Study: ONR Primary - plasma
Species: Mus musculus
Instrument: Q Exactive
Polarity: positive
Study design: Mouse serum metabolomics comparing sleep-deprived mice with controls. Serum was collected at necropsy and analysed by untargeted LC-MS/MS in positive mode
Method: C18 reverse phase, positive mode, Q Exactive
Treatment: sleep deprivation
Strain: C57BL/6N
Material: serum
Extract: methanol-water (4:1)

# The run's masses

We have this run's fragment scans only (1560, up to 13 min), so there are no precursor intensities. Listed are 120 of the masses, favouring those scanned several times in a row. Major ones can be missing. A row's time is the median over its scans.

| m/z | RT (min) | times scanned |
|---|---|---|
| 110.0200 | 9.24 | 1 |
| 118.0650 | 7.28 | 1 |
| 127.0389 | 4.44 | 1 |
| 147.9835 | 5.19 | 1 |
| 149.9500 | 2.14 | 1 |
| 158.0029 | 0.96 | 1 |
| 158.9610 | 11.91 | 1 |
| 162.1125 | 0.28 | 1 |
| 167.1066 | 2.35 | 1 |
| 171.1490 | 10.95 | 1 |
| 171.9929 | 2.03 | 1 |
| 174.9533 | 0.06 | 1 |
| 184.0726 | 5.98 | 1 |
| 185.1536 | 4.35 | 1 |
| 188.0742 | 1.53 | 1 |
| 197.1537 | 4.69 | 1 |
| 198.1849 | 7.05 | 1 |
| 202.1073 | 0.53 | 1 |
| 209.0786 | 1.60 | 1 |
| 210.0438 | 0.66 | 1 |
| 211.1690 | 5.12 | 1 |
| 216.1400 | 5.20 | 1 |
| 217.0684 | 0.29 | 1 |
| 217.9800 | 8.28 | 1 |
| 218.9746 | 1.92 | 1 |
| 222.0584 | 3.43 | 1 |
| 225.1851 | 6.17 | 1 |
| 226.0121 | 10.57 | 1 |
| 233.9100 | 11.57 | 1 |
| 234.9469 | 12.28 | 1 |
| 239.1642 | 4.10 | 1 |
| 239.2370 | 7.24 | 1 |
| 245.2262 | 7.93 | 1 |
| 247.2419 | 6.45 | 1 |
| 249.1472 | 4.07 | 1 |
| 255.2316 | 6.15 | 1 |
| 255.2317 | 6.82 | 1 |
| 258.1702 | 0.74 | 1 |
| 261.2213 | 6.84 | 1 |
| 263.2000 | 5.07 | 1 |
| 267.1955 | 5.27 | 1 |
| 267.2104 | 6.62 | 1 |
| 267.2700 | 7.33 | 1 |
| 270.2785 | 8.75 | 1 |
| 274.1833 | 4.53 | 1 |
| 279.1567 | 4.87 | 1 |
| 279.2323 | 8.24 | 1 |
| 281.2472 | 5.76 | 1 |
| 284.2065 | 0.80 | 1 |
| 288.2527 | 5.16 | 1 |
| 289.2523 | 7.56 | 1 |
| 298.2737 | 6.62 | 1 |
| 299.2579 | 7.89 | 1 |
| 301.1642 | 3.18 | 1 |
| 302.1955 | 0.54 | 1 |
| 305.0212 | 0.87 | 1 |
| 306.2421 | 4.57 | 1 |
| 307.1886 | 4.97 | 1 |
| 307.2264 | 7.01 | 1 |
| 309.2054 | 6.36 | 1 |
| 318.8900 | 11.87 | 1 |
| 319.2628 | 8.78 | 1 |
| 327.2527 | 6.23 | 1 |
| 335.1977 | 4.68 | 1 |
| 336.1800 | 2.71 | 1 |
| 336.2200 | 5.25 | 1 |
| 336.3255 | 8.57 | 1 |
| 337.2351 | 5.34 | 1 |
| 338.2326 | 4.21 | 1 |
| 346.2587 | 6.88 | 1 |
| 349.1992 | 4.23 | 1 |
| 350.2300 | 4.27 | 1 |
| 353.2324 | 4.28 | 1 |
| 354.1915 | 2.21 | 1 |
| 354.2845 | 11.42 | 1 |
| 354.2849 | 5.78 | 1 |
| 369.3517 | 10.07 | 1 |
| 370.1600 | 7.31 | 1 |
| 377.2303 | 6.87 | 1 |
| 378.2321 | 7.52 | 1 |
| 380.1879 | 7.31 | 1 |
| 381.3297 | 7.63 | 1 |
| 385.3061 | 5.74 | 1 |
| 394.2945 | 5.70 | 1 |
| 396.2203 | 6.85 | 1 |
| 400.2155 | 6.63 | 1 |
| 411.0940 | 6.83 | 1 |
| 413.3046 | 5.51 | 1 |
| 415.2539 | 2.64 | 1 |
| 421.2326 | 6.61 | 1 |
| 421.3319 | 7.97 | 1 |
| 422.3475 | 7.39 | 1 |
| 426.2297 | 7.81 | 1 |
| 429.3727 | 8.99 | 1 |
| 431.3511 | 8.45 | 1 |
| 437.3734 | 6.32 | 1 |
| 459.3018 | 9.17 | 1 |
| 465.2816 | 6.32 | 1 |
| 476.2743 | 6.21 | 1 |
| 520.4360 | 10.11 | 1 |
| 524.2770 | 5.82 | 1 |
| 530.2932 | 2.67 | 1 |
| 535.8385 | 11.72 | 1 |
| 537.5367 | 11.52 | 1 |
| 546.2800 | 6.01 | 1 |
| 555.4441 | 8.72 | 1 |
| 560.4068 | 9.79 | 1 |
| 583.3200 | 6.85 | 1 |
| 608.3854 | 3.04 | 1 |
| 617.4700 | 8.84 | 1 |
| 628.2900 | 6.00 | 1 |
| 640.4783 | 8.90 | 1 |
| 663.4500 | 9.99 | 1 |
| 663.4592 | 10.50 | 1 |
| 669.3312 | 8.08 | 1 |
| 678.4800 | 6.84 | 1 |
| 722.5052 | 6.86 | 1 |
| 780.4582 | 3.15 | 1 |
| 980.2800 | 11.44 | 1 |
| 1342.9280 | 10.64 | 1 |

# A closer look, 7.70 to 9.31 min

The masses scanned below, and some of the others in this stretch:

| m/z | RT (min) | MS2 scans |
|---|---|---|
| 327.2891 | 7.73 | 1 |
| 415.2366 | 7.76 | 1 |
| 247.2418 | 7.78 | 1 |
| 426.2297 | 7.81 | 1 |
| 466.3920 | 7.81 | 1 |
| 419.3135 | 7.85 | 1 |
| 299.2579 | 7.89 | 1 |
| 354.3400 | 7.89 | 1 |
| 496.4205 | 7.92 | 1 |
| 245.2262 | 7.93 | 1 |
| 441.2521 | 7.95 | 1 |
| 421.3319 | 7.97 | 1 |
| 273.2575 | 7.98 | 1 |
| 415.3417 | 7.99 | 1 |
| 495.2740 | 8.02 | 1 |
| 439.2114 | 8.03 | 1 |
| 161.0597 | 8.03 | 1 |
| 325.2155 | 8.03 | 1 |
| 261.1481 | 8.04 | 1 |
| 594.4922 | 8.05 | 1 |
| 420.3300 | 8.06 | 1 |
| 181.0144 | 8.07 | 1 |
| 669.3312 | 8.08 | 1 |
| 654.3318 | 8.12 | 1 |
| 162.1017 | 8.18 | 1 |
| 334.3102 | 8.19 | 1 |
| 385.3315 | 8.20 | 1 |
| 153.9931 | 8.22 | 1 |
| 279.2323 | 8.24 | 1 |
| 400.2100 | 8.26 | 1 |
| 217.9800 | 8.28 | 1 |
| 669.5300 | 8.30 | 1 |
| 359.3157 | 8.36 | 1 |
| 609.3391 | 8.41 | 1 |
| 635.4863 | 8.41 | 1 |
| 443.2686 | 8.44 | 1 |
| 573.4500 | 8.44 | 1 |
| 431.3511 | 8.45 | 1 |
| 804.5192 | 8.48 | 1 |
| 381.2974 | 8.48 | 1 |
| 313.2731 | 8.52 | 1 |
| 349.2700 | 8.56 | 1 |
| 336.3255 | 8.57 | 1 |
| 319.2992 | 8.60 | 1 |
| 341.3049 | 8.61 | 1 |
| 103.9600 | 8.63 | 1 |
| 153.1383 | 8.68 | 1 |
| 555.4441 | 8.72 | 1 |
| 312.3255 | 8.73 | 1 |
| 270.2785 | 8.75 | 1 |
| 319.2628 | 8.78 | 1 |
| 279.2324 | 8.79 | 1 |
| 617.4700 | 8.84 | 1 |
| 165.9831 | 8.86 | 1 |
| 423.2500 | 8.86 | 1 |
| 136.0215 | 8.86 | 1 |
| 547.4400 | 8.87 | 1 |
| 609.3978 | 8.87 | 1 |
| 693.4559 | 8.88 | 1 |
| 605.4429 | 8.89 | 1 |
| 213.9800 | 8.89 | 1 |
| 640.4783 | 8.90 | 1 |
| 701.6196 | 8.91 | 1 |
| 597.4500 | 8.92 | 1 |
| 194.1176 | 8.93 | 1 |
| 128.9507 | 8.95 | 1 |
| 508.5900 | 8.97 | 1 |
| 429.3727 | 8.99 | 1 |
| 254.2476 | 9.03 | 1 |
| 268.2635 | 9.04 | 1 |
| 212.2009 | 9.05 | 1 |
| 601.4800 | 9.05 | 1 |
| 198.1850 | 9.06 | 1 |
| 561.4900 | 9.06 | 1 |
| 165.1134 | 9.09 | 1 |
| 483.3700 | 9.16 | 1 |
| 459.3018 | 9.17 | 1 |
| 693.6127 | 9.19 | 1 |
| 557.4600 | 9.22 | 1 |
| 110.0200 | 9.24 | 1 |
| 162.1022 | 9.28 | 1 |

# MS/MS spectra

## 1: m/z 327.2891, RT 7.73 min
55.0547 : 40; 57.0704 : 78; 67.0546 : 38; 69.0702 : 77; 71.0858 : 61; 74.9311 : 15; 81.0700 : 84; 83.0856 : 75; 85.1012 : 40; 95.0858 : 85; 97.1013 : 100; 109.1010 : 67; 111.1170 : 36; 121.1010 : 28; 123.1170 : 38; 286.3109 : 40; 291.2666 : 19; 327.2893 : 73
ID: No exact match. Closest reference: 9,10-Dihydroxystearic acid, CCCCCCCCC(O)C(O)CCCCCCCC(=O)O ([M+H-H2O]+ 299.2581), shifted by +28.0313 (+C2H4). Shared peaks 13, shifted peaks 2. Ion formula C20H39O3+. The formula is firmer than the structure.
Fragment ions: m/z 55.0547 C4H7+; m/z 57.0704 C4H9+; m/z 67.0546 C5H7+; m/z 69.0702 C5H9+; m/z 71.0858 C5H11+; m/z 81.0700 C6H9+; m/z 83.0856 C6H11+; m/z 85.1012 C6H13+; m/z 95.0858 C7H11+; m/z 97.1013 C7H13+; m/z 109.1010 C8H13+; m/z 111.1170 C8H15+; m/z 123.1170 C9H15+; m/z 327.2893 C20H39O3+ (precursor)

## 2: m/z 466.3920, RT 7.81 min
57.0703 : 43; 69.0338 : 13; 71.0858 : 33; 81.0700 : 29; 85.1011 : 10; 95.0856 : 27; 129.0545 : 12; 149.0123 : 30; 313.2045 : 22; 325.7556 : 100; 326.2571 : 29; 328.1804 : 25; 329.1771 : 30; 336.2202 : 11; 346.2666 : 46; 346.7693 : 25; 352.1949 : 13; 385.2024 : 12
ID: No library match. No formula scored well. Small ions: 129.0545 C6H9O3+, 95.0856 C7H11+, 85.1011 C6H13+, 81.0700 C6H9+, 71.0858 C5H11+, 69.0338 C4H5O+, 57.0703 C4H9+.

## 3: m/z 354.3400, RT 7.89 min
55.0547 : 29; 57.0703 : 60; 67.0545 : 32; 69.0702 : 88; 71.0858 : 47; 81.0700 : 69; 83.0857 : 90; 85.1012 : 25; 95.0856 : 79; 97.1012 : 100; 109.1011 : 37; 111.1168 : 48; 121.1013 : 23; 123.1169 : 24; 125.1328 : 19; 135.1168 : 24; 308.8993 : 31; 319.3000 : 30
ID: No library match. No formula scored well. Small ions: 135.1168 C10H15+, 125.1328 C9H17+, 123.1169 C9H15+, 121.1013 C9H13+, 111.1168 C8H15+, 109.1011 C8H13+, 97.1012 C7H13+, 95.0856 C7H11+, 85.1012 C6H13+, 83.0857 C6H11+, 81.0700 C6H9+, 71.0858 C5H11+, 69.0702 C5H9+, 67.0545 C5H7+, 57.0703 C4H9+, 55.0547 C4H7+.

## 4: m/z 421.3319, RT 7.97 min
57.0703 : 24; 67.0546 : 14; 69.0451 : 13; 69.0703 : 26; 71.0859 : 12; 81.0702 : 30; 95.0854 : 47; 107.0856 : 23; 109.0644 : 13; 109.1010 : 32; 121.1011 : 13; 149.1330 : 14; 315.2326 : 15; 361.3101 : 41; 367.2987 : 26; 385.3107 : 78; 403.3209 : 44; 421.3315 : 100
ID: Composition C26H45O4+; not identified further. Confidence 1.00.
Fragment ions: m/z 57.0703 C4H9+; m/z 67.0546 C5H7+; m/z 69.0703 C5H9+; m/z 71.0859 C5H11+; m/z 81.0702 C6H9+; m/z 95.0854 C7H11+; m/z 107.0856 C8H11+; m/z 109.0644 C7H9O+; m/z 109.1010 C8H13+; m/z 121.1011 C9H13+; m/z 149.1330 C11H17+; m/z 361.3101 C24H41O2+ (C2H4O2 lost); m/z 367.2987 C26H39O+ (3 H2O lost); m/z 385.3107 C26H41O2+ (2 H2O lost); m/z 403.3209 C26H43O3+ (H2O lost); m/z 421.3315 C26H45O4+ (precursor)

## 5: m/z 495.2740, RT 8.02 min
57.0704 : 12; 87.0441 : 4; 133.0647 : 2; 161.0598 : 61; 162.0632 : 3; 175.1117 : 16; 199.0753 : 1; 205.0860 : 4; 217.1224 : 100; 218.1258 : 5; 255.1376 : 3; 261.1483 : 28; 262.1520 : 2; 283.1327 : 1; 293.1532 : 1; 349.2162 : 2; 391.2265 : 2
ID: Ion formula probably C30H39O6+. Confidence 0.60.
Fragment ions: m/z 57.0704 C4H9+; m/z 87.0441 C4H7O2+; m/z 161.0598 C10H9O2+; m/z 175.1117 C12H15O+; m/z 217.1224 C14H17O2+; m/z 261.1483 C16H21O3+

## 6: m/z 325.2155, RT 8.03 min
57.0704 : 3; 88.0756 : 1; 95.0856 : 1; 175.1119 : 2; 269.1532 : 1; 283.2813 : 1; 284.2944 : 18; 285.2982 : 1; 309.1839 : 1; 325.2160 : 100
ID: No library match. No formula scored well. Small ions: 88.0756 C4H10NO+, 57.0704 C4H9+.

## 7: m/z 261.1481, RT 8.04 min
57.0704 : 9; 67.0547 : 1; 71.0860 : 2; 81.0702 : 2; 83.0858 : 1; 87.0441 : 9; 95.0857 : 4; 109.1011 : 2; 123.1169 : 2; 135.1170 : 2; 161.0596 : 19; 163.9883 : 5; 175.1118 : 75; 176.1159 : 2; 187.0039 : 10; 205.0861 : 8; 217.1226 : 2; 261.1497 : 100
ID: Composition C16H21O3+; not identified further. Confidence 0.97.
Fragment ions: m/z 57.0704 C4H9+; m/z 87.0441 C4H7O2+; m/z 95.0857 C7H11+; m/z 161.0596 C10H9O2+; m/z 175.1118 C12H15O+ (C4H6O2 lost); m/z 205.0861 C12H13O3+ (C4H8 lost); m/z 261.1497 C16H21O3+ (precursor)

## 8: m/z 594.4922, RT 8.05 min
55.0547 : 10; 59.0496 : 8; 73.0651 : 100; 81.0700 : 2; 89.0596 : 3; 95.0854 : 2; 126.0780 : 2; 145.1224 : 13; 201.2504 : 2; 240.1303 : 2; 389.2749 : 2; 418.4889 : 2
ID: Ion formula probably C32H68NO8+. Confidence 0.52.
Possible structures for C32H64O8 [M+NH4]+ (probability): 1,6,11,16,21,26,31,36-octaoxacyclotetracontane, C1CCOCCCCOCCCCOCCCCOCCCCOCCCCOCCCCOCCCCOC1 (0.32); not listed (0.68)
Fragment ions: m/z 55.0547 C4H7+; m/z 59.0496 C3H7O+; m/z 73.0651 C4H9O+; m/z 145.1224 C8H17O2+

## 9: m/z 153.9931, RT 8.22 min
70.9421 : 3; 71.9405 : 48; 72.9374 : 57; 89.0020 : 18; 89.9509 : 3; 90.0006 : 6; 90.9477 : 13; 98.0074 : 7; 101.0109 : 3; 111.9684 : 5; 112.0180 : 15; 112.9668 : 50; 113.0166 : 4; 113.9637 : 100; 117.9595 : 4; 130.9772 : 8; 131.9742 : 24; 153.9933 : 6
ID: Reads as inorganic or metal-containing ion. Confidence 0.80.

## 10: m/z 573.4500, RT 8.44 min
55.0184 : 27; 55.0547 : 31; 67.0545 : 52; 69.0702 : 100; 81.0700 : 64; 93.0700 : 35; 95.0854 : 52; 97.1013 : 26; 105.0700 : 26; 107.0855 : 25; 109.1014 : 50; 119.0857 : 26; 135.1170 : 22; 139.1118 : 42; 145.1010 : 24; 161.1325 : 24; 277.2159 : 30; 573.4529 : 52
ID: Formula only (level 4): ion C36H61O5+; adduct uncertain.
Fragment ions: m/z 55.0184 C3H3O+; m/z 55.0547 C4H7+; m/z 67.0545 C5H7+; m/z 69.0702 C5H9+; m/z 81.0700 C6H9+; m/z 93.0700 C7H9+; m/z 95.0854 C7H11+; m/z 97.1013 C7H13+; m/z 105.0700 C8H9+; m/z 107.0855 C8H11+; m/z 109.1014 C8H13+; m/z 119.0857 C9H11+; m/z 135.1170 C10H15+; m/z 139.1118 C9H15O+; m/z 145.1010 C11H13+; m/z 161.1325 C12H17+; m/z 277.2159 C18H29O2+; m/z 573.4529 C36H61O5+ (precursor)

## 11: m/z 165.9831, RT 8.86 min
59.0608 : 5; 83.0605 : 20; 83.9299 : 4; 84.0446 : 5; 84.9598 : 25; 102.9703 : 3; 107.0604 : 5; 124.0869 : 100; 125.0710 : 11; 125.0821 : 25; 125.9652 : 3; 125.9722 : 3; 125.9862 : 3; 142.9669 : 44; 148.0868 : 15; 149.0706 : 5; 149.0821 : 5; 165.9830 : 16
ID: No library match. No formula scored well.

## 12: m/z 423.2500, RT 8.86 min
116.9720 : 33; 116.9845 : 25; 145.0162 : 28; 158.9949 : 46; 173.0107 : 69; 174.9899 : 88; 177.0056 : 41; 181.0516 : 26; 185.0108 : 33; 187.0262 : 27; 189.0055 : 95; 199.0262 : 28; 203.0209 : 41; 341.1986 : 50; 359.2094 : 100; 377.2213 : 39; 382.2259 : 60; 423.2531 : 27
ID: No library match. No formula scored well.

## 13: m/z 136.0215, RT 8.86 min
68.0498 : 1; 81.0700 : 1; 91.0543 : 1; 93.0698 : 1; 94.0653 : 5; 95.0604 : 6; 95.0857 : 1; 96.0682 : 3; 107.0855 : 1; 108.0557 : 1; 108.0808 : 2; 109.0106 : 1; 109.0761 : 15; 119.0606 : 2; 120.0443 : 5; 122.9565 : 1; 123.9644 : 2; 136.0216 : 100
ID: Ion formula probably C7H6NS+. The call may need more than this one scan.

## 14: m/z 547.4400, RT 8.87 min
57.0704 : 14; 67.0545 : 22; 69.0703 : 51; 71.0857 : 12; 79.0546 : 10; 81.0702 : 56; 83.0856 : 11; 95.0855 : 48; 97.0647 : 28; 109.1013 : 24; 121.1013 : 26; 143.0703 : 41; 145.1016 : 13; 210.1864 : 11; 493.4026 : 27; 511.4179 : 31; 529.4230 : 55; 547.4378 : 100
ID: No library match. No formula scored well. Precursor loses 2 H2O to 511.4179. Small ions: 145.1016 C11H13+, 143.0703 C7H11O3+, 121.1013 C9H13+, 109.1013 C8H13+, 97.0647 C6H9O+, 95.0855 C7H11+, 83.0856 C6H11+, 81.0702 C6H9+, 79.0546 C6H7+, 71.0857 C5H11+, 69.0703 C5H9+, 67.0545 C5H7+, 57.0704 C4H9+.

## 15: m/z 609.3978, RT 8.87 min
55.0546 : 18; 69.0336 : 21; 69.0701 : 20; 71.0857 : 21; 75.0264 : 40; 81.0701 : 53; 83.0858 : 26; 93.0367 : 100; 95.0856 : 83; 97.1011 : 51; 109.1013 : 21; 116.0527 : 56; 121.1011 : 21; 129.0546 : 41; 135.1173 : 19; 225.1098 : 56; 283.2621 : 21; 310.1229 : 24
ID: Ion C32H58NaO9+, likely [M+Na]+ of C32H58O9; structure open. This ion alone may not settle the call. Confidence 0.78.
Fragment ions: m/z 55.0546 C4H7+; m/z 69.0336 C4H5O+; m/z 69.0701 C5H9+; m/z 71.0857 C5H11+; m/z 81.0701 C6H9+; m/z 83.0858 C6H11+; m/z 95.0856 C7H11+; m/z 97.1011 C7H13+; m/z 109.1013 C8H13+; m/z 121.1011 C9H13+; m/z 129.0546 C6H9O3+; m/z 135.1173 C10H15+; m/z 225.1098 C10H18NaO4+; m/z 283.2621 C18H35O2+

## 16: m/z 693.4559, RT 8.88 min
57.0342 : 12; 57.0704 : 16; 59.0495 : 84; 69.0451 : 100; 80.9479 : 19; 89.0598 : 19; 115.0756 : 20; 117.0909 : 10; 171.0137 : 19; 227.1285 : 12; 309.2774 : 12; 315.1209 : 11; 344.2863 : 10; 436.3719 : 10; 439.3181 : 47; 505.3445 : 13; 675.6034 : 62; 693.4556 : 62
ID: Composition C37H66NaO10+; not identified further. This ion alone may not settle the call. Confidence 0.95.
Fragment ions: m/z 57.0342 C3H5O+; m/z 57.0704 C4H9+; m/z 59.0495 C3H7O+; m/z 115.0756 C6H11O2+; m/z 117.0909 C6H13O2+; m/z 227.1285 C12H19O4+; m/z 309.2774 C18H38NaO2+; m/z 439.3181 C27H44NaO3+; m/z 693.4556 C37H66NaO10+ (precursor)

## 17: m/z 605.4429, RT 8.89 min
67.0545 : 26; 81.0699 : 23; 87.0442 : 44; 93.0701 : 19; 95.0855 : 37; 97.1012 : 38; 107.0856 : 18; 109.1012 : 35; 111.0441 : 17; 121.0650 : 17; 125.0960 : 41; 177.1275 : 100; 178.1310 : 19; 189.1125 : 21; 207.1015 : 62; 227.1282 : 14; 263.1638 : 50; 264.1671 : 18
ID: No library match. Tentative formulas, best first: C36H61O7+, score 0.78. The first would be C36H60O7 as [M+H]+. If C36H61O7+: peaks explained: 263.1638 C16H23O3+, 227.1282 C12H19O4+, 207.1015 C12H15O3+, 189.1125 C9H17O4+, 177.1275 C12H17O+, 125.0960 C8H13O+, 121.0650 C8H9O+, 111.0441 C6H7O2+, 109.1012 C8H13+, 107.0856 C8H11+, 97.1012 C7H13+, 95.0855 C7H11+, 93.0701 C7H9+, 87.0442 C4H7O2+, 81.0699 C6H9+, 67.0545 C5H7+.

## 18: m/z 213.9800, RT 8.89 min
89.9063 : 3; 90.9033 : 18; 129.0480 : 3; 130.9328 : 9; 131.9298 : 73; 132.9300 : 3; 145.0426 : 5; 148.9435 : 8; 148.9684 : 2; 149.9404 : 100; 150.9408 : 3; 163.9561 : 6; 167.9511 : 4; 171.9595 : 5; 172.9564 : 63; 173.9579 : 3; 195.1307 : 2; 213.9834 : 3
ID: Reads as inorganic or metal-containing ion. Confidence 0.80.

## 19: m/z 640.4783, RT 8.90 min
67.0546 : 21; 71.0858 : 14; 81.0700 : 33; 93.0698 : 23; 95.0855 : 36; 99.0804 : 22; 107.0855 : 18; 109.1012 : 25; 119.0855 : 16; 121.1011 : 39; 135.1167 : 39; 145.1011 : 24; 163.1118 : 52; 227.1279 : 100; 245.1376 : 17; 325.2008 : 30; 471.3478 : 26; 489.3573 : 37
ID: Ion formula probably C36H66NO8+. Confidence 0.69.
Fragment ions: m/z 67.0546 C5H7+; m/z 71.0858 C5H11+; m/z 81.0700 C6H9+; m/z 93.0698 C7H9+; m/z 95.0855 C7H11+; m/z 99.0804 C6H11O+; m/z 107.0855 C8H11+; m/z 109.1012 C8H13+; m/z 119.0855 C9H11+; m/z 121.1011 C9H13+; m/z 135.1167 C10H15+; m/z 145.1011 C11H13+; m/z 163.1118 C11H15O+; m/z 227.1279 C12H19O4+; m/z 245.1376 C12H21O5+; m/z 325.2008 C18H29O5+

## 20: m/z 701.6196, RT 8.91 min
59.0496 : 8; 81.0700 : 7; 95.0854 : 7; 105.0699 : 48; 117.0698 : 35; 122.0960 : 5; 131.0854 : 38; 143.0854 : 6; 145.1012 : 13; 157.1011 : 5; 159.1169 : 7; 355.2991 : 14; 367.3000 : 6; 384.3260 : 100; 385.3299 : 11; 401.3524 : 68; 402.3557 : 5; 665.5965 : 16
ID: [M+H]+ of C44H80N2O4; a weak lead is CCCCCCC(O)CCCCCCCCCCC(=O)NCc1cccc(CNC(=O)CCCCCCCCCCC(O)CCCCCC)c1 or something close to it. Confidence 0.52.
Fragment ions: m/z 59.0496 C3H7O+; m/z 81.0700 C6H9+; m/z 95.0854 C7H11+; m/z 105.0699 C8H9+; m/z 117.0698 C9H9+; m/z 122.0960 C8H12N+; m/z 131.0854 C10H11+; m/z 143.0854 C11H11+; m/z 145.1012 C11H13+; m/z 157.1011 C12H13+; m/z 159.1169 C12H15+; m/z 355.2991 C25H39O+; m/z 367.3000 C26H39O+; m/z 384.3260 C26H42NO+; m/z 401.3524 C26H45N2O+; m/z 665.5965 C44H77N2O2+ (2 H2O lost)

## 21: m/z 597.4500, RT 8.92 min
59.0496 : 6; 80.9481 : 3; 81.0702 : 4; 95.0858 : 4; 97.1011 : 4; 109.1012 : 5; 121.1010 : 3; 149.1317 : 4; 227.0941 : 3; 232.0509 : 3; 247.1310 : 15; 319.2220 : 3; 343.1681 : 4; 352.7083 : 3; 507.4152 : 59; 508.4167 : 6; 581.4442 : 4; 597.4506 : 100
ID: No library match. No formula scored well. Small ions: 121.1010 C9H13+, 109.1012 C8H13+, 97.1011 C7H13+, 95.0858 C7H11+, 81.0702 C6H9+, 59.0496 C3H7O+.

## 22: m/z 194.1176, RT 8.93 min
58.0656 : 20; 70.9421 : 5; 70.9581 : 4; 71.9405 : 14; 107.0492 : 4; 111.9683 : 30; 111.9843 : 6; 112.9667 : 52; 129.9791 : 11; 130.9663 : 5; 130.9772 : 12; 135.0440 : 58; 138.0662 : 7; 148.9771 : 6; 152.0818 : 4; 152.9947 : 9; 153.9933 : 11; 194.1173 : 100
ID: Tentatively (4-carboxyphenyl)methyl-trimethylazanium, C[N+](C)(C)Cc1ccc(C(=O)O)cc1 (C11H16NO2, [M]+).

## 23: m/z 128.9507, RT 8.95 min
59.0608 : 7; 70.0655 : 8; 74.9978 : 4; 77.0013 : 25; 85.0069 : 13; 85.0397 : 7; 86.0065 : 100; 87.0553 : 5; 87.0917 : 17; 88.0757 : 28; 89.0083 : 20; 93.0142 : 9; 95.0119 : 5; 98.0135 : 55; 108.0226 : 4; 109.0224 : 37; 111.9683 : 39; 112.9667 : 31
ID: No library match. No formula scored well.

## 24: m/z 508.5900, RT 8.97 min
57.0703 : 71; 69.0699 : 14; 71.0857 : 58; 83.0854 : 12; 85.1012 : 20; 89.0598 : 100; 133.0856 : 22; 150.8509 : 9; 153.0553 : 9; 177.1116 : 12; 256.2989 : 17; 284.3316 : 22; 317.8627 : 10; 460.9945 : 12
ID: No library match. No formula scored well. Small ions: 153.0553 C8H9O3+, 89.0598 C4H9O2+, 85.1012 C6H13+, 83.0854 C6H11+, 71.0857 C5H11+, 69.0699 C5H9+, 57.0703 C4H9+. Possible markers: 89.0598 (polyethylene glycol unit).

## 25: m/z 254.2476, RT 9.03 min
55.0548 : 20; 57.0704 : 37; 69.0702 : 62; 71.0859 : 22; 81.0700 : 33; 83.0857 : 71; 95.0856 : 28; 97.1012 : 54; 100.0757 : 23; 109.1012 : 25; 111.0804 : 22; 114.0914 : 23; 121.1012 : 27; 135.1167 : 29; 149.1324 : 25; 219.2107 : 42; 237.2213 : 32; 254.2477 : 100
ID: Ion C16H32NO+, likely [M+H]+ of C16H31NO; structure open. Confidence 0.75.
Fragment ions: m/z 55.0548 C4H7+; m/z 57.0704 C4H9+; m/z 69.0702 C5H9+; m/z 71.0859 C5H11+; m/z 81.0700 C6H9+; m/z 83.0857 C6H11+; m/z 95.0856 C7H11+; m/z 97.1012 C7H13+; m/z 100.0757 C5H10NO+; m/z 109.1012 C8H13+; m/z 111.0804 C7H11O+; m/z 114.0914 C6H12NO+; m/z 121.1012 C9H13+; m/z 135.1167 C10H15+; m/z 219.2107 C16H27+ (H2O + NH3 lost); m/z 237.2213 C16H29O+ (NH3 lost); m/z 254.2477 C16H32NO+ (precursor)

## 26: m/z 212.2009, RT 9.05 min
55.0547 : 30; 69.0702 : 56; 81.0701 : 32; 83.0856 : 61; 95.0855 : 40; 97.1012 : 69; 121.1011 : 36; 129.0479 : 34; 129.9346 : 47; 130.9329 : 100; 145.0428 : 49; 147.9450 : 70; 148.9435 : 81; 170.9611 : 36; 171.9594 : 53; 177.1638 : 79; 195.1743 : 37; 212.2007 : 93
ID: Composition C13H26NO+; not identified further. This scan alone may not settle the call. Confidence 0.98.
Fragment ions: m/z 55.0547 C4H7+; m/z 69.0702 C5H9+; m/z 81.0701 C6H9+; m/z 83.0856 C6H11+; m/z 95.0855 C7H11+; m/z 97.1012 C7H13+; m/z 177.1638 C13H21+ (H2O + NH3 lost); m/z 195.1743 C13H23O+ (NH3 lost); m/z 212.2007 C13H26NO+ (precursor)

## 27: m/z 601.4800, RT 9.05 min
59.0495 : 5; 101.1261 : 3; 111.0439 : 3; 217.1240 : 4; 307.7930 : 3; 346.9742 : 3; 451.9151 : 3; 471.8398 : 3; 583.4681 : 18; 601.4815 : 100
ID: Ion C36H66NaO5+, likely [M+Na]+ of C36H66O5; structure open. This scan alone may not settle the call. Confidence 0.76.
Possible structures for C36H66O5 [M+Na]+ (probability): CCCCCC=CCCC(CCCCCCCC(=O)O)OC(CCC=CCCCCC)CCCCCCCC(=O)O (0.06); CCCCCCCCCCCCCC(O)C1CCC(C(O)CCCCCCCCCCCCC2=CC(C)OC2=O)O1 (in silico) (0.04); not listed (0.90)
Fragment ions: m/z 59.0495 C3H7O+; m/z 111.0439 C6H7O2+; m/z 583.4681 C36H64NaO4+ (H2O lost); m/z 601.4815 C36H66NaO5+ (precursor)

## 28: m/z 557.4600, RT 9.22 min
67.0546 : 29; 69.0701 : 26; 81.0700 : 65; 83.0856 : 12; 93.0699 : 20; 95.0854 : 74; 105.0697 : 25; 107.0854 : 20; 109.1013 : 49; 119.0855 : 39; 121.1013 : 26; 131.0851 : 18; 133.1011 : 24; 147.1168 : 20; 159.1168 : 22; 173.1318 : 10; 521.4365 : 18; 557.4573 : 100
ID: Formula C33H64O4S ([M+H]+), rings plus double bonds: 2. No structure assigned.
Fragment ions: m/z 67.0546 C5H7+; m/z 69.0701 C5H9+; m/z 81.0700 C6H9+; m/z 83.0856 C6H11+; m/z 93.0699 C7H9+; m/z 95.0854 C7H11+; m/z 105.0697 C8H9+; m/z 107.0854 C8H11+; m/z 109.1013 C8H13+; m/z 119.0855 C9H11+; m/z 121.1013 C9H13+; m/z 131.0851 C10H11+; m/z 133.1011 C10H13+; m/z 147.1168 C11H15+; m/z 159.1168 C12H15+; m/z 173.1318 C13H17+; m/z 521.4365 C33H61O2S+ (2 H2O lost); m/z 557.4573 C33H65O4S+ (precursor)

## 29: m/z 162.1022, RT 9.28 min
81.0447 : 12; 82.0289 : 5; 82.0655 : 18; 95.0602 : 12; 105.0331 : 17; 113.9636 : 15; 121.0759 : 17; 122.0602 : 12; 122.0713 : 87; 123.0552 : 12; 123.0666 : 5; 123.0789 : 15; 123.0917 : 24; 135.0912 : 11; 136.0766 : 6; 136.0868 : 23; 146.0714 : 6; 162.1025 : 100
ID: Ion C9H12N3+, likely [M+H]+ of C9H11N3; structure open. Confidence 0.77.
Fragment ions: m/z 81.0447 C4H5N2+ (C5H7N lost); m/z 82.0655 C5H8N+ (C4H4N2 lost); m/z 95.0602 C5H7N2+ (C4H5N lost); m/z 105.0331 C5H3N3+•; m/z 121.0759 C7H9N2+ (C2H3N lost); m/z 122.0713 C6H8N3+ (C3H4 lost); m/z 123.0789 C6H9N3+•; m/z 123.0917 C7H11N2+ (C2HN lost); m/z 135.0912 C8H11N2+ (HCN lost); m/z 136.0868 C7H10N3+ (C2H2 lost); m/z 146.0714 C8H8N3+ (CH4 lost); m/z 162.1025 C9H12N3+ (precursor)

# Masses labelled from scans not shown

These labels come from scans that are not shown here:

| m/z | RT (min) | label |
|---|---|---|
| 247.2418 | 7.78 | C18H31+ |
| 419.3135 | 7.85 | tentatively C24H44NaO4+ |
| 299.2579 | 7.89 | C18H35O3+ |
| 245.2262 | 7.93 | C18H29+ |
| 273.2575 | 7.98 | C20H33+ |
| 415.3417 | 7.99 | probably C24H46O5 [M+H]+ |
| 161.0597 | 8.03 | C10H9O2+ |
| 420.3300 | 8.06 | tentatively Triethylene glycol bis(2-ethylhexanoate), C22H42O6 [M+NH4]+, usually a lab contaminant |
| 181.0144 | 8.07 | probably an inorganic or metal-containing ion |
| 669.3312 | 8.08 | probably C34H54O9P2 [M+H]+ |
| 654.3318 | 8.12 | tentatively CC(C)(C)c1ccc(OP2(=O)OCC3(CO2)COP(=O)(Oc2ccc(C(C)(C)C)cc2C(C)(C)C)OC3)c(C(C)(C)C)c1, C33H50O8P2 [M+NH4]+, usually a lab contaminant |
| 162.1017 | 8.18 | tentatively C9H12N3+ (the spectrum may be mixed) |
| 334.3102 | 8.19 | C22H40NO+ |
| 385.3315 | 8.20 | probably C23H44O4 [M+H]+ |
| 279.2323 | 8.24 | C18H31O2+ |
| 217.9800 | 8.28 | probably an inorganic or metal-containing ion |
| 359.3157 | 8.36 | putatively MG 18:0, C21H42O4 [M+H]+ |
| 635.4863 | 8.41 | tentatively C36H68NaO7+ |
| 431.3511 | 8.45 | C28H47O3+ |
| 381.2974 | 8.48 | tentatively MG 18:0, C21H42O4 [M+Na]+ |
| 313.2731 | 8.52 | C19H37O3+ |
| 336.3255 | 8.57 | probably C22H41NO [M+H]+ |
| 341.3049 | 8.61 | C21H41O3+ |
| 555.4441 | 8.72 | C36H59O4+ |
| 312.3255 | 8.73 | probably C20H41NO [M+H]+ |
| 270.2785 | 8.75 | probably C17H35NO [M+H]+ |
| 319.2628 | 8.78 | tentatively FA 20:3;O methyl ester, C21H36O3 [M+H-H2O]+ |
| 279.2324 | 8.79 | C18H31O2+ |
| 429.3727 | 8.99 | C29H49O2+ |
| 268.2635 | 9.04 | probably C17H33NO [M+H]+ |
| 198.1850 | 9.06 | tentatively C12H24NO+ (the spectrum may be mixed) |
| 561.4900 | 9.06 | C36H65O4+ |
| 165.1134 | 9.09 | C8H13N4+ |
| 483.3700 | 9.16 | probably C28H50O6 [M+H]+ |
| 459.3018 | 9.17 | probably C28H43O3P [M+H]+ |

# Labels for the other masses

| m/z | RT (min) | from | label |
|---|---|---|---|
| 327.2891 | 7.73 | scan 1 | C20H39O3+ |
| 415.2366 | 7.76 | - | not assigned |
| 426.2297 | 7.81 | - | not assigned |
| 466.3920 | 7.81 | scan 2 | not assigned |
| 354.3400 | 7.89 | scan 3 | not assigned |
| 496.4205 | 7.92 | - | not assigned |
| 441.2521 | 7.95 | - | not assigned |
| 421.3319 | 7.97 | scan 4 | C26H45O4+ |
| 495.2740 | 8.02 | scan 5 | tentatively C30H39O6+ |
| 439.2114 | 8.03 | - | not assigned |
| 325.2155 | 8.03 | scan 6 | not assigned |
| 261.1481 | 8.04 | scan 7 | C16H21O3+ |
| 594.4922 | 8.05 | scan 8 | tentatively C32H68NO8+ |
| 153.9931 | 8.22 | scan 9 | probably an inorganic or metal-containing ion |
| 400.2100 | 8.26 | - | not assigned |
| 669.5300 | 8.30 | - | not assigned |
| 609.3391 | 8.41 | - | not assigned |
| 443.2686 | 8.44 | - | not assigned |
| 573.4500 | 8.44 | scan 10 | C36H61O5+ |
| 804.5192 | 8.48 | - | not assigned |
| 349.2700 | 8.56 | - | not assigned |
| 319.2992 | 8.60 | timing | probably [M+H-NH3]+ of the molecule that gives 336.3255 (C22H41NO) |
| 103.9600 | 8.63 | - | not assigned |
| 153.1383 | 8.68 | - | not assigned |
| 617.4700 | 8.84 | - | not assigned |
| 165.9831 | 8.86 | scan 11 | not assigned |
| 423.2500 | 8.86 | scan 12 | not assigned |
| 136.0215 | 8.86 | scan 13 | tentatively C7H6NS+ |
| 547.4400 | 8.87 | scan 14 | not assigned |
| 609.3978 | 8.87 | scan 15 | probably C32H58O9 [M+Na]+ |
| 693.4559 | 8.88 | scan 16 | probably C37H66NaO10+ |
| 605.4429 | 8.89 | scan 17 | not assigned |
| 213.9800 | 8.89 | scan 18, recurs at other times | probably an inorganic or metal-containing ion (perhaps background, or a peak's tail) |
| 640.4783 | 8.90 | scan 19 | tentatively C36H66NO8+ |
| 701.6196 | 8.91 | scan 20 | tentatively CCCCCCC(O)CCCCCCCCCCC(=O)NCc1cccc(CNC(=O)CCCCCCCCCCC(O)CCCCCC)c1 or an isomer, C44H80N2O4 [M+H]+, usually a lab contaminant |
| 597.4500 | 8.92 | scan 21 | not assigned |
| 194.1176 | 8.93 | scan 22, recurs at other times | tentatively (4-carboxyphenyl)methyl-trimethylazanium, C11H16NO2 [M]+, usually a lab contaminant (perhaps background, or a peak's tail) |
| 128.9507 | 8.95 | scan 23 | not assigned |
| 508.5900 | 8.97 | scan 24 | not assigned |
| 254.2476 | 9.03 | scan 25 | probably C16H31NO [M+H]+ |
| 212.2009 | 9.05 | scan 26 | probably C13H26NO+ |
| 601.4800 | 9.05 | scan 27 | probably C36H66O5 [M+Na]+ |
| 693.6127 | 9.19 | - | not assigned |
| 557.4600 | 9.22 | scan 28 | probably C33H64O4S [M+H]+ |
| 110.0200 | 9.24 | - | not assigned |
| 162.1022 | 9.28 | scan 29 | probably C9H11N3 [M+H]+ |

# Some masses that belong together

- At 8.57 min, 2 masses probably come from one molecule, C22H41NO: 336.3255 [M+H]+ and 319.2992 [M+H-NH3]+.